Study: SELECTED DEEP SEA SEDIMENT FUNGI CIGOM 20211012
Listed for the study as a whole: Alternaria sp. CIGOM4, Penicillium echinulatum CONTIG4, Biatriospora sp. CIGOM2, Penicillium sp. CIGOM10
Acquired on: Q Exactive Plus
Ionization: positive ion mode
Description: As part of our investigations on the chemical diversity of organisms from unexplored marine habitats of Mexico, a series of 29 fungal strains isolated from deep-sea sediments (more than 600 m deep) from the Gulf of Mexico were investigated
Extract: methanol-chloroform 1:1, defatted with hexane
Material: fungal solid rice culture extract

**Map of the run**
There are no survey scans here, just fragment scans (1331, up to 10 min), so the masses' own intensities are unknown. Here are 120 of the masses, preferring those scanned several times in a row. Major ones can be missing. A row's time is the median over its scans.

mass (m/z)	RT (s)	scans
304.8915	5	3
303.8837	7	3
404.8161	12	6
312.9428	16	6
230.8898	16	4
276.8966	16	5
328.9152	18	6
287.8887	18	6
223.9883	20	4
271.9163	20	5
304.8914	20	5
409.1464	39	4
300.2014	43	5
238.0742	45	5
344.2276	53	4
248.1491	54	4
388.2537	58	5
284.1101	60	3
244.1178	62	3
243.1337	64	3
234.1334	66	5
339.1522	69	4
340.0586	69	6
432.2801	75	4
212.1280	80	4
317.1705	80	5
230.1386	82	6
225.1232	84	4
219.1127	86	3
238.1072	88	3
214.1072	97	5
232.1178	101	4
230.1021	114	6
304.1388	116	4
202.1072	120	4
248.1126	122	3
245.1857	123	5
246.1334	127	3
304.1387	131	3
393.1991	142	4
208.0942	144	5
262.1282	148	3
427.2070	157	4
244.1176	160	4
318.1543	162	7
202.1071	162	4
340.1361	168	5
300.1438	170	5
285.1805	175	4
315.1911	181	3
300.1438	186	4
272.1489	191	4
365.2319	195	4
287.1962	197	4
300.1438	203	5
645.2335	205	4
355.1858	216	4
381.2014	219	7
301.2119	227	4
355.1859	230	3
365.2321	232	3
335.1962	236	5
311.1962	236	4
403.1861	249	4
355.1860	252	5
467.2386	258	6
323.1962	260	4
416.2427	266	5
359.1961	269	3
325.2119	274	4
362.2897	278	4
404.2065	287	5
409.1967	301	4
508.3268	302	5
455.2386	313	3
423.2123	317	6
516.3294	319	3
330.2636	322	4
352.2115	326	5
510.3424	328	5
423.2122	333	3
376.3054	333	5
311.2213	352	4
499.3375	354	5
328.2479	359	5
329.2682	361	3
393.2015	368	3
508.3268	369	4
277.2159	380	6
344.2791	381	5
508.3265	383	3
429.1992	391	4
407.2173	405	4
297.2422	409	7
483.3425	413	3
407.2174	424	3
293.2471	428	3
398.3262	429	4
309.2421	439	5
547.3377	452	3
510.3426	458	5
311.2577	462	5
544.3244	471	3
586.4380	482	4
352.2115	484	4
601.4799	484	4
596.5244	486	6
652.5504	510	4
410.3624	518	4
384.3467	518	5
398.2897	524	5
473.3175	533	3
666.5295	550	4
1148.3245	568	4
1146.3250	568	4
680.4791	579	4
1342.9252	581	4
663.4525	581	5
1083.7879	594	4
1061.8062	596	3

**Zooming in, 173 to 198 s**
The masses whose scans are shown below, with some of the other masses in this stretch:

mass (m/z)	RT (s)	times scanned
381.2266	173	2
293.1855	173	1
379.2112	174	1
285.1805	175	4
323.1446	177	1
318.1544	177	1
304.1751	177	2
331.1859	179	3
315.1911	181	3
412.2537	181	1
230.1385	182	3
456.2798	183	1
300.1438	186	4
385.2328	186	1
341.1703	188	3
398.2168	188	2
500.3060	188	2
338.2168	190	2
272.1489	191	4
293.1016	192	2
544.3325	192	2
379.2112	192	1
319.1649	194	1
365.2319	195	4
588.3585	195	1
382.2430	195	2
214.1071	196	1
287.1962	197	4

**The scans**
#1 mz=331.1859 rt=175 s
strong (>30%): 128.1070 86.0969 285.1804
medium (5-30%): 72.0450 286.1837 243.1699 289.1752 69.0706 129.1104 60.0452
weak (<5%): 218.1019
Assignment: C15H27N2O6+; most likely C15H26N2O6 as [M+H]+. No structure assigned. Class: Carboxylic acids and derivatives.
Fragment ions:
- 60.0452 = C2H6NO+
- 69.0706 = C5H9+
- 72.0450 = C3H6NO+
- 86.0969 = C5H12N+
- 128.1070 = C7H14NO+
- 218.1019 = C9H16NO5+
- 243.1699 = C12H23N2O3+ loss of C3H4O3

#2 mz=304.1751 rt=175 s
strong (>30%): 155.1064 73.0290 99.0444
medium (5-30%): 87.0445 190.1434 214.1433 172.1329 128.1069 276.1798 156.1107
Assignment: The ion is C14H26NO6+.
Fragment ions:
- 73.0290 = C3H5O2+
- 87.0445 = C4H7O2+
- 99.0444 = C5H7O2+
- 128.1069 = C7H14NO+
- 155.1064 = C9H15O2+
- 172.1329 = C9H18NO2+
- 190.1434 = C9H20NO3+
- 214.1433 = C11H20NO3+ loss of C3H6O3

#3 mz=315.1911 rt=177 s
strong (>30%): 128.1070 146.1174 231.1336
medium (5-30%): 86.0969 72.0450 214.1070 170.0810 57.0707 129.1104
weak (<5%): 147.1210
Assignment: Best ion formula, uncertain: C15H27N2O5+. Class: Carboxylic acids and derivatives.
Fragment ions:
- 57.0707 = C4H9+
- 72.0450 = C3H6NO+
- 86.0969 = C5H12N+
- 128.1070 = C7H14NO+
- 146.1174 = C7H16NO2+
- 170.0810 = C8H12NO3+
- 214.1070 = C10H16NO4+
- 231.1336 = C10H19N2O4+ loss of C5H8O

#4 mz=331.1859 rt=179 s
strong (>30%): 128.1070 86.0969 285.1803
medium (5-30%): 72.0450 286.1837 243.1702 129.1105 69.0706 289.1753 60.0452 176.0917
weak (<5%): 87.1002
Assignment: C15H27N2O6+; most likely C15H26N2O6 as [M+H]+. No structure assigned. Class: Carboxylic acids and derivatives.
Fragment ions:
- 60.0452 = C2H6NO+
- 69.0706 = C5H9+
- 72.0450 = C3H6NO+
- 86.0969 = C5H12N+
- 128.1070 = C7H14NO+
- 176.0917 = C7H14NO4+
- 243.1702 = C12H23N2O3+ loss of C3H4O3

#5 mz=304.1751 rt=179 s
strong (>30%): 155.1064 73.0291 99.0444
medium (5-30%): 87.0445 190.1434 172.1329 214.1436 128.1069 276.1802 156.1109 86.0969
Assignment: The ion is C14H26NO6+.
Fragment ions:
- 73.0291 = C3H5O2+
- 86.0969 = C5H12N+
- 87.0445 = C4H7O2+
- 99.0444 = C5H7O2+
- 128.1069 = C7H14NO+
- 155.1064 = C9H15O2+
- 172.1329 = C9H18NO2+
- 190.1434 = C9H20NO3+
- 214.1436 = C11H20NO3+ loss of C3H6O3
- 276.1802 = C13H26NO5+ loss of CO

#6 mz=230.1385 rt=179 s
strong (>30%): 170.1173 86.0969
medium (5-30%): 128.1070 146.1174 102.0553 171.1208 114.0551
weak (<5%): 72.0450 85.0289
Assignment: C11H20NO4+; most likely C11H19NO4 as [M+H]+. No structure assigned. Class: Carboxylic acids and derivatives.
Fragment ions:
- 72.0450 = C3H6NO+
- 85.0289 = C4H5O2+
- 86.0969 = C5H12N+
- 102.0553 = C4H8NO2+
- 114.0551 = C5H8NO2+
- 128.1070 = C7H14NO+
- 146.1174 = C7H16NO2+ loss of C4H4O2
- 170.1173 = C9H16NO2+ loss of C2H4O2

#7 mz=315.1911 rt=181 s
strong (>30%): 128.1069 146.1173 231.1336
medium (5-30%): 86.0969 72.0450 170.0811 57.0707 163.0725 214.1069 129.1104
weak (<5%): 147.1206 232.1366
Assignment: Best ion formula, uncertain: C15H27N2O5+.
Fragment ions:
- 57.0707 = C4H9+
- 72.0450 = C3H6NO+
- 86.0969 = C5H12N+
- 128.1069 = C7H14NO+
- 146.1173 = C7H16NO2+
- 163.0725 = C5H11N2O4+
- 170.0811 = C8H12NO3+
- 214.1069 = C10H16NO4+
- 231.1336 = C10H19N2O4+ loss of C5H8O

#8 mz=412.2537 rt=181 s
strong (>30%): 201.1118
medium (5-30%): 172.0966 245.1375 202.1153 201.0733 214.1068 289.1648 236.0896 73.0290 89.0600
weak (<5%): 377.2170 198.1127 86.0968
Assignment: C18H38NO9+; most likely C18H34O9 as [M+NH4]+. No structure assigned.
Possible structures for C18H34O9 [M+NH4]+ (probability):
- O=C(O)CCCCCCC(=O)OCCOCCOCCOCCOCCO (in silico) 0.20
- something else 0.80
Fragment ions:
- 73.0290 = C3H5O2+
- 89.0600 = C4H9O2+
- 172.0966 = C8H14NO3+
- 198.1127 = C10H16NO3+
- 201.1118 = C10H17O4+
- 214.1068 = C10H16NO4+
- 377.2170 = C18H33O8+ loss of H2O + NH3

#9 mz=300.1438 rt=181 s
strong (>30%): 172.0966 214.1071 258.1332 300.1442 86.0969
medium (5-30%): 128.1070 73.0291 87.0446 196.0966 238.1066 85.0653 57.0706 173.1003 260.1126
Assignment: Best ion formula, uncertain: C14H22NO6+.
Fragment ions:
- 57.0706 = C4H9+
- 73.0291 = C3H5O2+
- 85.0653 = C5H9O+
- 86.0969 = C5H12N+
- 87.0446 = C4H7O2+
- 128.1070 = C7H14NO+
- 172.0966 = C8H14NO3+
- 196.0966 = C10H14NO3+
- 214.1071 = C10H16NO4+ loss of C4H6O2
- 258.1332 = C12H20NO5+ loss of C2H2O
- 260.1126 = C11H18NO6+ loss of C3H4
- 300.1442 = precursor

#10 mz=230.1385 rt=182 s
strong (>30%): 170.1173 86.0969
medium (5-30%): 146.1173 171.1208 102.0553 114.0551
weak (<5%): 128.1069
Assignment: C11H20NO4+; most likely C11H19NO4 as [M+H]+. No structure assigned. Class: Carboxylic acids and derivatives.
Fragment ions:
- 86.0969 = C5H12N+
- 102.0553 = C4H8NO2+
- 114.0551 = C5H8NO2+
- 128.1069 = C7H14NO+
- 146.1173 = C7H16NO2+ loss of C4H4O2
- 170.1173 = C9H16NO2+ loss of C2H4O2

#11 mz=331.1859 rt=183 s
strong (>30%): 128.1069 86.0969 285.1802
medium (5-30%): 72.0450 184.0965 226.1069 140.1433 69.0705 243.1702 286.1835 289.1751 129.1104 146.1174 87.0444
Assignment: C15H27N2O6+; most likely C15H26N2O6 as [M+H]+. No structure assigned. Class: Carboxylic acids and derivatives.
Fragment ions:
- 69.0705 = C5H9+
- 72.0450 = C3H6NO+
- 86.0969 = C5H12N+
- 87.0444 = C4H7O2+
- 128.1069 = C7H14NO+
- 140.1433 = C9H18N+
- 146.1174 = C7H16NO2+
- 184.0965 = C9H14NO3+
- 226.1069 = C11H16NO4+
- 243.1702 = C12H23N2O3+ loss of C3H4O3

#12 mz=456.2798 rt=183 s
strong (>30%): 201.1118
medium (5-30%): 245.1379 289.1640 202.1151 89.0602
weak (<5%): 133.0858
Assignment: C20H42NO10+; most likely C20H38O10 as [M+NH4]+. No structure assigned.
Possible structures for C20H38O10 [M+NH4]+ (probability):
- O=C(O)CCCCCCC(=O)OCCOCCOCCOCCOCCOCCO (in silico) 0.18
- something else 0.82
Fragment ions:
- 89.0602 = C4H9O2+
- 133.0858 = C6H13O3+
- 201.1118 = C10H17O4+
- 245.1379 = C12H21O5+

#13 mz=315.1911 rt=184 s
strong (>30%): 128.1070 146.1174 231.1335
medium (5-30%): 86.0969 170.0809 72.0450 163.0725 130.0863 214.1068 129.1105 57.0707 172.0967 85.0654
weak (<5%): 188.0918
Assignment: Best ion formula, uncertain: C15H27N2O5+. Class: Carboxylic acids and derivatives.
Fragment ions:
- 57.0707 = C4H9+
- 72.0450 = C3H6NO+
- 85.0654 = C5H9O+
- 86.0969 = C5H12N+
- 128.1070 = C7H14NO+
- 130.0863 = C6H12NO2+
- 146.1174 = C7H16NO2+
- 163.0725 = C5H11N2O4+
- 170.0809 = C8H12NO3+
- 172.0967 = C8H14NO3+
- 188.0918 = C8H14NO4+
- 231.1335 = C10H19N2O4+ loss of C5H8O

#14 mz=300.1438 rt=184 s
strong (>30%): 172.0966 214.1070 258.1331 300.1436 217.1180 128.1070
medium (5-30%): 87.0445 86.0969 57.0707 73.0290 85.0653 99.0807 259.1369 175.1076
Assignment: Best ion formula, uncertain: C14H22NO6+.
Fragment ions:
- 57.0707 = C4H9+
- 73.0290 = C3H5O2+
- 85.0653 = C5H9O+
- 86.0969 = C5H12N+
- 87.0445 = C4H7O2+
- 99.0807 = C6H11O+
- 128.1070 = C7H14NO+
- 172.0966 = C8H14NO3+
- 214.1070 = C10H16NO4+ loss of C4H6O2
- 258.1331 = C12H20NO5+ loss of C2H2O
- 300.1436 = precursor

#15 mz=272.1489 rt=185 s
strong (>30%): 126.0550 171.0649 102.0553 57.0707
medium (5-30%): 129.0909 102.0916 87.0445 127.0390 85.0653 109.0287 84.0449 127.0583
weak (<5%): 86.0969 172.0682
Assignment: Best ion formula, uncertain: C13H22NO5+.
Fragment ions:
- 57.0707 = C4H9+
- 84.0449 = C4H6NO+
- 85.0653 = C5H9O+
- 86.0969 = C5H12N+
- 87.0445 = C4H7O2+
- 102.0553 = C4H8NO2+
- 102.0916 = C5H12NO+
- 109.0287 = C6H5O2+
- 126.0550 = C6H8NO2+
- 127.0390 = C6H7O3+
- 129.0909 = C7H13O2+
- 171.0649 = C8H11O4+

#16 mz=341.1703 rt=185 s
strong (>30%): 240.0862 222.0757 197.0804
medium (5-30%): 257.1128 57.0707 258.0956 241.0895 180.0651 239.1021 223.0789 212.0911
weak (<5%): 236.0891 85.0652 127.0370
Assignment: Best ion formula, uncertain: C16H25N2O6+.
Fragment ions:
- 57.0707 = C4H9+
- 85.0652 = C5H9O+
- 180.0651 = C9H10NO3+
- 197.0804 = C10H13O4+
- 222.0757 = C11H12NO4+
- 239.1021 = C11H15N2O4+
- 240.0862 = C11H14NO5+
- 257.1128 = C11H17N2O5+ loss of C5H8O

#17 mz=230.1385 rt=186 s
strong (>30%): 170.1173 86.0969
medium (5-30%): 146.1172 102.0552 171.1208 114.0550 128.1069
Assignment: C11H20NO4+; most likely C11H19NO4 as [M+H]+. No structure assigned. Class: Carboxylic acids and derivatives.
Fragment ions:
- 86.0969 = C5H12N+
- 102.0552 = C4H8NO2+
- 114.0550 = C5H8NO2+
- 128.1069 = C7H14NO+
- 146.1172 = C7H16NO2+ loss of C4H4O2
- 170.1173 = C9H16NO2+ loss of C2H4O2

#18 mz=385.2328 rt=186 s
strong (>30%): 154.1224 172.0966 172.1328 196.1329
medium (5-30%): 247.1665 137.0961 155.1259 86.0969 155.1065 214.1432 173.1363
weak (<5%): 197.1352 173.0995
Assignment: Best ion formula, uncertain: C19H33N2O6+.
Fragment ions:
- 86.0969 = C5H12N+
- 137.0961 = C9H13O+
- 154.1224 = C9H16NO+
- 155.1065 = C9H15O2+
- 172.0966 = C8H14NO3+
- 172.1328 = C9H18NO2+
- 196.1329 = C11H18NO2+
- 214.1432 = C11H20NO3+
- 247.1665 = C11H23N2O4+

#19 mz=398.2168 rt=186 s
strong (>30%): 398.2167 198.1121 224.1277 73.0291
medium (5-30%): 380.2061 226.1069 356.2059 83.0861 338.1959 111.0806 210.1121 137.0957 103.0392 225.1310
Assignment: The ion is C20H32NO7+.
Fragment ions:
- 73.0291 = C3H5O2+
- 83.0861 = C6H11+
- 103.0392 = C4H7O3+
- 111.0806 = C7H11O+
- 137.0957 = C9H13O+
- 198.1121 = C10H16NO3+
- 210.1121 = C11H16NO3+
- 224.1277 = C12H18NO3+
- 226.1069 = C11H16NO4+
- 338.1959 = C18H28NO5+ loss of C2H4O2
- 398.2167 = precursor

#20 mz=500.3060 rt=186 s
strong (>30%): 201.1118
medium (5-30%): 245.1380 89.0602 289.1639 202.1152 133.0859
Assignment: C22H46NO11+; most likely C22H42O11 as [M+NH4]+. No structure assigned.
Fragment ions:
- 89.0602 = C4H9O2+
- 133.0859 = C6H13O3+
- 201.1118 = C10H17O4+
- 245.1380 = C12H21O5+

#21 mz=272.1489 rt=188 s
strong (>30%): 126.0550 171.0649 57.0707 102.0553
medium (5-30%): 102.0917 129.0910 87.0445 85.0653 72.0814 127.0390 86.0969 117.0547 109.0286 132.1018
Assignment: Best ion formula, uncertain: C13H22NO5+.
Fragment ions:
- 57.0707 = C4H9+
- 72.0814 = C4H10N+
- 85.0653 = C5H9O+
- 86.0969 = C5H12N+
- 87.0445 = C4H7O2+
- 102.0553 = C4H8NO2+
- 102.0917 = C5H12NO+
- 109.0286 = C6H5O2+
- 117.0547 = C5H9O3+
- 126.0550 = C6H8NO2+
- 127.0390 = C6H7O3+
- 129.0910 = C7H13O2+
- 132.1018 = C6H14NO2+
- 171.0649 = C8H11O4+

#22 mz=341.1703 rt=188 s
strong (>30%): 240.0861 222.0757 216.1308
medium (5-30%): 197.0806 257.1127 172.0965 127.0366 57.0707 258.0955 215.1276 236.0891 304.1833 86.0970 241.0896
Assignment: Best ion formula, uncertain: C16H25N2O6+.

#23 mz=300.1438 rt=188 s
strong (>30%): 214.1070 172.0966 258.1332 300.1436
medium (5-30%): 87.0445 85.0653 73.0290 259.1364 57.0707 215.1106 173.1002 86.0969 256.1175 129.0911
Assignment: C14H22NO6+; most likely C14H21NO6 as [M+H]+. No structure assigned.
Fragment ions:
- 57.0707 = C4H9+
- 73.0290 = C3H5O2+
- 85.0653 = C5H9O+
- 86.0969 = C5H12N+
- 87.0445 = C4H7O2+
- 129.0911 = C7H13O2+
- 172.0966 = C8H14NO3+
- 214.1070 = C10H16NO4+ loss of C4H6O2
- 256.1175 = C12H18NO5+ loss of C2H4O
- 258.1332 = C12H20NO5+ loss of C2H2O
- 300.1436 = precursor

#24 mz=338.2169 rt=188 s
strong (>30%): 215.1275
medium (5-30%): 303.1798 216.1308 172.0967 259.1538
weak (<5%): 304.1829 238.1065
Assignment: C15H32NO7+; most likely C15H28O7 as [M+NH4]+. No structure assigned. Much of the strong signal is not assigned to this ion.

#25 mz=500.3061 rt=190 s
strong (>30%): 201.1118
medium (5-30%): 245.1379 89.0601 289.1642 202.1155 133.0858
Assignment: C22H46NO11+; most likely C22H42O11 as [M+NH4]+. No structure assigned.
Fragment ions:
- 89.0601 = C4H9O2+
- 133.0858 = C6H13O3+
- 201.1118 = C10H17O4+
- 245.1379 = C12H21O5+

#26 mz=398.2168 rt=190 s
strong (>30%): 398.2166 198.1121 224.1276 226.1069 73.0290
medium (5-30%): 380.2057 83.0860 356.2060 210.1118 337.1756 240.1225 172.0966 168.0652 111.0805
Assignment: The ion is C20H32NO7+.
Fragment ions:
- 73.0290 = C3H5O2+
- 83.0860 = C6H11+
- 111.0805 = C7H11O+
- 168.0652 = C8H10NO3+
- 172.0966 = C8H14NO3+
- 198.1121 = C10H16NO3+
- 224.1276 = C12H18NO3+
- 226.1069 = C11H16NO4+
- 398.2166 = precursor

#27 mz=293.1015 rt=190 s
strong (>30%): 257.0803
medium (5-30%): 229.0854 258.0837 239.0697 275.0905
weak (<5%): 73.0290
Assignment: [M+H]+ of C15H16O6: Altenuene, COc1cc(O)c2c(c1)C1=CC(O)C(O)CC1(C)OC2=O.

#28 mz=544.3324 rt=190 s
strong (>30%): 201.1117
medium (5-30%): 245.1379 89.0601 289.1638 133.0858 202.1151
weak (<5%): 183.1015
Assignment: [M+NH4]+ of C24H46O12; best candidate, uncertain: O=C(CCCCCCC(=O)OCCOCCOCCOCCO)OCCOCCOCCOCCO.
Possible structures for C24H46O12 [M+NH4]+ (probability):
- O=C(CCCCCCC(=O)OCCOCCOCCOCCO)OCCOCCOCCOCCO 0.61
- something else 0.39
Fragment ions:
- 89.0601 = C4H9O2+
- 133.0858 = C6H13O3+
- 183.1015 = C10H15O3+
- 201.1117 = C10H17O4+
- 245.1379 = C12H21O5+

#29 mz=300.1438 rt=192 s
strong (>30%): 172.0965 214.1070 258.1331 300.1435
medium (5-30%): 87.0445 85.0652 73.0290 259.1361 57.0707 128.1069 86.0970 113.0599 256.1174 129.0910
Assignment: C14H22NO6+; most likely C14H21NO6 as [M+H]+. No structure assigned.
Fragment ions:
- 57.0707 = C4H9+
- 73.0290 = C3H5O2+
- 85.0652 = C5H9O+
- 86.0970 = C5H12N+
- 87.0445 = C4H7O2+
- 113.0599 = C6H9O2+
- 128.1069 = C7H14NO+
- 129.0910 = C7H13O2+
- 172.0965 = C8H14NO3+
- 214.1070 = C10H16NO4+ loss of C4H6O2
- 258.1331 = C12H20NO5+ loss of C2H2O
- 300.1435 = precursor

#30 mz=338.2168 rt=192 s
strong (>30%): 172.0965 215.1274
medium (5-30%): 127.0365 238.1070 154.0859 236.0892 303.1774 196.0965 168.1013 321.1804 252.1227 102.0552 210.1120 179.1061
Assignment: The ion is C15H32NO7+. A better scan would help confirm this.

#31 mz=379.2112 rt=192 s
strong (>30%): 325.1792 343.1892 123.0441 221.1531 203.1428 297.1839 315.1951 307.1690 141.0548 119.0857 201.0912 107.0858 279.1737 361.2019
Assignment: Mass differences fit H2O to 361.2019, CH2O2 + H2O to 315.1951. Fragments with one fitting formula: 141.0548 C7H9O3+, 123.0441 C7H7O2+, 119.0857 C9H11+, 107.0858 C8H11+. Formula: undetermined. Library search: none.

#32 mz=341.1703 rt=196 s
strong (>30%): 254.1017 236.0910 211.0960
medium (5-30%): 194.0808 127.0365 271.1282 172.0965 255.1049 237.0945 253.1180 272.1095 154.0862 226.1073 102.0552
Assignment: Best ion formula, uncertain: C16H25N2O6+.

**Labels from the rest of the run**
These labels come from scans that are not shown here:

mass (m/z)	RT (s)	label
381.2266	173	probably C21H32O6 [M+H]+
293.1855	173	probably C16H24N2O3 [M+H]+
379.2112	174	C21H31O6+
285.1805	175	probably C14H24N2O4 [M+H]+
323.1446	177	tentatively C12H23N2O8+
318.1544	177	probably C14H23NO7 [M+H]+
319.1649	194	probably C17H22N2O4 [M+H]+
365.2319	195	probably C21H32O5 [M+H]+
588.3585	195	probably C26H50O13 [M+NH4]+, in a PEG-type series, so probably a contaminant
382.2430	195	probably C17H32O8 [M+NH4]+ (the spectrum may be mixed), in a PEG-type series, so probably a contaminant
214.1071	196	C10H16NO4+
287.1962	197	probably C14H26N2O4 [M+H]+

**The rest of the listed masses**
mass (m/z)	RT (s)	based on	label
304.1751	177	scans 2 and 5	C14H26NO6+
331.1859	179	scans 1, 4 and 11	probably C15H26N2O6 [M+H]+
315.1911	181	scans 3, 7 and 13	tentatively C15H27N2O5+
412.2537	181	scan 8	probably C18H34O9 [M+NH4]+, in a PEG-type series, so probably a contaminant
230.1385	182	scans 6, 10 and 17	probably C11H19NO4 [M+H]+
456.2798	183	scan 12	probably C20H38O10 [M+NH4]+, in a PEG-type series, so probably a contaminant
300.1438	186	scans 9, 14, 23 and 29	probably C14H21NO6 [M+H]+
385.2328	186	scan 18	tentatively C19H33N2O6+
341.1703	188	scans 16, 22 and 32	tentatively C16H25N2O6+
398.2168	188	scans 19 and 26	C20H32NO7+
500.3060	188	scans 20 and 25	probably C22H42O11 [M+NH4]+, in a PEG-type series, so probably a contaminant
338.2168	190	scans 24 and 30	probably C15H28O7 [M+NH4]+ (the spectrum may be mixed), in a PEG-type series, so probably a contaminant
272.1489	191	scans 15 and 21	tentatively C13H22NO5+
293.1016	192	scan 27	likely Altenuene, C15H16O6 [M+H]+
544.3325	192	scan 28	tentatively O=C(CCCCCCC(=O)OCCOCCOCCOCCO)OCCOCCOCCOCCO, C24H46O12 [M+NH4]+, usually a lab contaminant
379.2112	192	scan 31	unlabelled